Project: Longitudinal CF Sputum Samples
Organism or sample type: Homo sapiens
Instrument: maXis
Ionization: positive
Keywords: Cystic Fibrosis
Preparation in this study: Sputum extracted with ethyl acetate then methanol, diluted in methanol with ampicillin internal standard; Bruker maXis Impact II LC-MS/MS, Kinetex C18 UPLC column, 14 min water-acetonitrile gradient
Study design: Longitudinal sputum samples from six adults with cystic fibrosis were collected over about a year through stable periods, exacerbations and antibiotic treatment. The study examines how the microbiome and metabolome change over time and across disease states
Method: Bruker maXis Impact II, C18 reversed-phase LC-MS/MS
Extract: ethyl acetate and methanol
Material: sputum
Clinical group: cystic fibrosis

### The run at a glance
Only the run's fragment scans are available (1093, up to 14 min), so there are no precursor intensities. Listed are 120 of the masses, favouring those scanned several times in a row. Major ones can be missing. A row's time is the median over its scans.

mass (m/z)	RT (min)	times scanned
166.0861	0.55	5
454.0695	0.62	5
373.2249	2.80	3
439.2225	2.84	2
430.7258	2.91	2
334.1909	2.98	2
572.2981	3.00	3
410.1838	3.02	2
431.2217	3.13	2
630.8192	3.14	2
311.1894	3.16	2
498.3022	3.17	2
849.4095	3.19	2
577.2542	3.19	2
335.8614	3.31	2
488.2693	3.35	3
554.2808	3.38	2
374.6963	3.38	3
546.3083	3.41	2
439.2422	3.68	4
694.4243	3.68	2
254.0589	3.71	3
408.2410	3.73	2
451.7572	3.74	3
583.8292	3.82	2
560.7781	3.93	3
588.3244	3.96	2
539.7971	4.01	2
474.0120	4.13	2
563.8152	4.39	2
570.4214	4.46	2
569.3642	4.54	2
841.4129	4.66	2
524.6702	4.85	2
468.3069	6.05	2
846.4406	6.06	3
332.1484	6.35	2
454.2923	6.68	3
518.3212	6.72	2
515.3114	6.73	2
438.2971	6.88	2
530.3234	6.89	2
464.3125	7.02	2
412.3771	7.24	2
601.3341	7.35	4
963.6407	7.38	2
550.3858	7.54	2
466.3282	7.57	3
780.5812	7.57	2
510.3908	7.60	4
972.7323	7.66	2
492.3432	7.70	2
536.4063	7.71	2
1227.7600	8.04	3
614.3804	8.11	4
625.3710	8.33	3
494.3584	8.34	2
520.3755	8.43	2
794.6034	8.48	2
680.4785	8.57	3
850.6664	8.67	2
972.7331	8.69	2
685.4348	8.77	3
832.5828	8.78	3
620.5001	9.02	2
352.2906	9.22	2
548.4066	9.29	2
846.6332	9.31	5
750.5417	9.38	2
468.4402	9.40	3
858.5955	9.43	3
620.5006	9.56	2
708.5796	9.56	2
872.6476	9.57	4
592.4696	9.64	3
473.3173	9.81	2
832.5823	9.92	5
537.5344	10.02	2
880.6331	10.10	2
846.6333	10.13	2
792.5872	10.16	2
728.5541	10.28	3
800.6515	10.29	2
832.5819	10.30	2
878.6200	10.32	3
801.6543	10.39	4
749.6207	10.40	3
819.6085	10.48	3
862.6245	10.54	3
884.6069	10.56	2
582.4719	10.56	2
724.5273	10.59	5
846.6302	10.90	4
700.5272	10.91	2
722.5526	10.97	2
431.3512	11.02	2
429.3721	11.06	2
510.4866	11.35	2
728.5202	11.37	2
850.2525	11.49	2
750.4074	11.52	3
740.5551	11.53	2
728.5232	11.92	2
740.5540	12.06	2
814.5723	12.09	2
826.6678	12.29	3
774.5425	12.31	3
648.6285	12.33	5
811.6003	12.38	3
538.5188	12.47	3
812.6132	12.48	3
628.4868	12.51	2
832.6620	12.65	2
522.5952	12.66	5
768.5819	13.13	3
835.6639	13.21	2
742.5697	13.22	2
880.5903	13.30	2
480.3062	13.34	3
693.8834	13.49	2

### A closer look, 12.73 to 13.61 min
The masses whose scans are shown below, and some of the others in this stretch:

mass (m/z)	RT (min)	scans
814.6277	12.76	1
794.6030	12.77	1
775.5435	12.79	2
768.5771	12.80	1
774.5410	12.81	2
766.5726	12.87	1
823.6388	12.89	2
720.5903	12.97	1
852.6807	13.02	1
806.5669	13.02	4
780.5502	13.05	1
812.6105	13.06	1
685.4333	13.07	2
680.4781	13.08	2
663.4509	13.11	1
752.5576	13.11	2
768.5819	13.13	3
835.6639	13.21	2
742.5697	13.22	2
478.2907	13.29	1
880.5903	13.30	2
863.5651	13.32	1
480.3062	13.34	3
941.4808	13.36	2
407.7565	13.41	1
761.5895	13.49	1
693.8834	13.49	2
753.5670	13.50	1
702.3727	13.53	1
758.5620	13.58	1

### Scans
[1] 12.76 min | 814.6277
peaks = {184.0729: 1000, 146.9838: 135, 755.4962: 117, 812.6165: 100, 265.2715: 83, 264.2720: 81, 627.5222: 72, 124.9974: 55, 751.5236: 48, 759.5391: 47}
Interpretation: Likely formula C46H88NO8P ([M+H]+, ion C46H89NO8P+).
Peak formulas, by exact mass: 146.9838: C4H4O4P+

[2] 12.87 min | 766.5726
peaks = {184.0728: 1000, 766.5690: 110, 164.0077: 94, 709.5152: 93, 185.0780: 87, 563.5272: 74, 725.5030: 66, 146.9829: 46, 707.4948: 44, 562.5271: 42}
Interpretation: The ion is C44H81NO7P+.
Peak formulas, by exact mass: 146.9829: C4H4O4P+; 709.5152: C41H74O7P+ (C3H7N lost); 766.5690: C44H81NO7P+ precursor

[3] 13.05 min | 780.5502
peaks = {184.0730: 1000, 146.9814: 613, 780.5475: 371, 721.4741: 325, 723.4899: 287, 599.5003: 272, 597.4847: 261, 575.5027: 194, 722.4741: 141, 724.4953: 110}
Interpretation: The ion is C42H80NNaO8P+.
Peak formulas, by exact mass: 146.9814: C2H5NaO4P+; 575.5027: C37H67O4+; 721.4741: C39H71NaO8P+ (C3H9N lost); 722.4741: C38H70NNaO8P+ (C4H10 lost); 723.4899: C39H73NaO8P+ (C3H7N lost); 780.5475: C42H80NNaO8P+ precursor

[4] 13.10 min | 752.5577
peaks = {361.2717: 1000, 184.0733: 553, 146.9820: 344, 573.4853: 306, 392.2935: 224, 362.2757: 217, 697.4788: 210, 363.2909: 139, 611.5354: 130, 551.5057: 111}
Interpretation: The ion is C43H79NO7P+. Likely class: Glycerophospholipids.
Peak formulas, by exact mass: 361.2717: C23H37O3+; 363.2909: C26H37N+•; 392.2935: C27H38NO+; 551.5057: C38H65NO+•; 573.4853: C37H65O4+; 611.5354: C41H71O3+

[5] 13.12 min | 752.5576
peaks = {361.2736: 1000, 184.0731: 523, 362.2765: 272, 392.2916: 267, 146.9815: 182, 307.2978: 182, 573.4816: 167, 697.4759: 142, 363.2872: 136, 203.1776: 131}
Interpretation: The ion is C43H79NO7P+.
Peak formulas, by exact mass: 307.2978: C21H39O+; 361.2736: C23H37O3+; 363.2872: C23H39O3+; 392.2916: C20H43NO4P+

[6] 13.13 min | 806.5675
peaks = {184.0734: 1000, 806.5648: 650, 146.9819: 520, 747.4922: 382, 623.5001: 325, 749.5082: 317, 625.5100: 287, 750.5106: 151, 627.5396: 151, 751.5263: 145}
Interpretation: Likely formula C46H80NO8P ([M+H]+, ion C46H81NO8P+).
Peak formulas, by exact mass: 747.4922: C43H72O8P+ (C3H9N lost); 749.5082: C43H74O8P+ (C3H7N lost); 751.5263: C43H76O8P+ (C3H5N lost); 806.5648: C46H81NO8P+ precursor

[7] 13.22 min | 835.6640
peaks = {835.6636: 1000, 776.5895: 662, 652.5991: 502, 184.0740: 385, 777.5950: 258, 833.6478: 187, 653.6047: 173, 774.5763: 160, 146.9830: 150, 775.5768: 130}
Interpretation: Likely formula C47H93N2O6P ([M+Na]+, ion C47H93N2NaO6P+). Likely class: Sphingolipids.
Peak formulas, by exact mass: 146.9830: C4H4O4P+; 776.5895: C44H84NNaO6P+ (C3H9N lost); 835.6636: C47H93N2NaO6P+ precursor

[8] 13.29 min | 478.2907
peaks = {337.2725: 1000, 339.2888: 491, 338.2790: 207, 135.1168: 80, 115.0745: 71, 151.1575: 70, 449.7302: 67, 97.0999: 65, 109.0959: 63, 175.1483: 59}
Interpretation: The ion is C23H45NO7P+.
Peak formulas, by exact mass: 97.0999: C7H13+; 115.0745: C6H11O2+; 135.1168: C10H15+; 175.1483: C13H19+; 337.2725: C21H37O3+; 339.2888: C21H39O3+

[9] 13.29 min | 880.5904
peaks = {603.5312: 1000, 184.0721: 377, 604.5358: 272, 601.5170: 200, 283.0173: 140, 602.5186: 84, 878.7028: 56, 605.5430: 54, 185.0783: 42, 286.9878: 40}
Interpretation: Fragments are those of a phosphatidylinositol. Mass fits PI 36:2, C45H83O13P, as [M+NH4]+.
Peak formulas, by exact mass: 601.5170: C39H69O4+; 603.5312: C39H71O4+

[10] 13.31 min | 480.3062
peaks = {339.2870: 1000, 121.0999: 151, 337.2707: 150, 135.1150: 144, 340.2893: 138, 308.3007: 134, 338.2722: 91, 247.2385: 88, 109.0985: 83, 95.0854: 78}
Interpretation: [M+H]+ of LPE 18:1, C23H46NO7P (rule-based lipid annotation).
Peak formulas, by exact mass: 95.0854: C7H11+; 121.0999: C9H13+; 339.2870: C21H39O3+

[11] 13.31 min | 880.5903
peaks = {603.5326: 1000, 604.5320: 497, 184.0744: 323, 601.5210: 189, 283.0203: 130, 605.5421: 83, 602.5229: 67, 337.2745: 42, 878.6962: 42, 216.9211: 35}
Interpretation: [M+NH4]+ of PI 36:2, C45H83O13P (rule-based lipid annotation).
Peak formulas, by exact mass: 283.0203: C8H12O9P+; 601.5210: C42H67NO+•; 603.5326: C39H71O4+

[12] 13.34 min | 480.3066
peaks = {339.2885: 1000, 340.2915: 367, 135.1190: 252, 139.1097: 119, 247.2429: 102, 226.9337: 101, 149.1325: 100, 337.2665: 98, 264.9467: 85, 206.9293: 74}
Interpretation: [M+H]+ of LPE 18:1, C23H46NO7P (rule-based lipid annotation).
Peak formulas, by exact mass: 149.1325: C11H17+; 339.2885: C21H39O3+

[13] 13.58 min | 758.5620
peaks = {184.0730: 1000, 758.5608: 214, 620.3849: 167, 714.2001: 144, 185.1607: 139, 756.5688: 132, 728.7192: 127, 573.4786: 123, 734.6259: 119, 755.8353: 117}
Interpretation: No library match. No confident formula.

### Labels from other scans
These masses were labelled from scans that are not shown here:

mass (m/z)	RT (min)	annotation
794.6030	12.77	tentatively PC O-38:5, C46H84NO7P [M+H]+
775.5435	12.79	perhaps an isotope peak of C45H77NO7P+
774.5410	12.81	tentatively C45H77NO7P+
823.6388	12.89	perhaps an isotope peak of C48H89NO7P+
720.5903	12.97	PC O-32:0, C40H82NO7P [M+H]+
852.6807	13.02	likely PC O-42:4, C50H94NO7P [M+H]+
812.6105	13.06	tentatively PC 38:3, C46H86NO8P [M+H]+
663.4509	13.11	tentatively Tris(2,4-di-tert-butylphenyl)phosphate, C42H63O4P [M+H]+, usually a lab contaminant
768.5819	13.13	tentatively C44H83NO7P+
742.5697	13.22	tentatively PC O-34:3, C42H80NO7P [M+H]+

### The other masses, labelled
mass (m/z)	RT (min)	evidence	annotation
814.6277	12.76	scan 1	probably C46H88NO8P [M+H]+
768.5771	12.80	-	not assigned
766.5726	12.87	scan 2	C44H81NO7P+
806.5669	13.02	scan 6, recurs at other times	probably C46H80NO8P [M+H]+ (perhaps background, or a peak's tail)
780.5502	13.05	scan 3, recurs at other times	C42H80NNaO8P+ (perhaps background, or a peak's tail)
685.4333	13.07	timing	probably [M+Na]+ of the molecule that gives 663.4509 (tentatively Tris(2,4-di-tert-butylphenyl)phosphate), usually a lab contaminant
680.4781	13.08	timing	probably [M+NH4]+ of the molecule that gives 663.4509 (tentatively Tris(2,4-di-tert-butylphenyl)phosphate), usually a lab contaminant
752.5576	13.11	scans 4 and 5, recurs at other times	C43H79NO7P+ (perhaps background, or a peak's tail)
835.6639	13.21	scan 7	probably C47H93N2O6P [M+Na]+
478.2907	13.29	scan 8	C23H45NO7P+
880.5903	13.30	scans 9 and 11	PI 36:2, C45H83O13P [M+NH4]+
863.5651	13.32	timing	probably [M+H]+ of the molecule that gives 880.5903 (PI 36:2)
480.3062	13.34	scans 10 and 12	LPE 18:1, C23H46NO7P [M+H]+
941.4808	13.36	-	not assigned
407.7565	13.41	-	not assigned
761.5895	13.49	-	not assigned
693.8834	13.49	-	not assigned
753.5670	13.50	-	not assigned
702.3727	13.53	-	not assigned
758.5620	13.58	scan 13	not assigned

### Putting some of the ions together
- At 13.11 min, 3 masses probably come from one molecule, tentatively Tris(2,4-di-tert-butylphenyl)phosphate (C42H63O4P), usually a lab contaminant: 663.4509 [M+H]+, 685.4333 [M+Na]+ and 680.4781 [M+NH4]+.
- At 13.30 min, 2 masses probably come from one molecule, PI 36:2 (C45H83O13P): 880.5903 [M+NH4]+ and 863.5651 [M+H]+.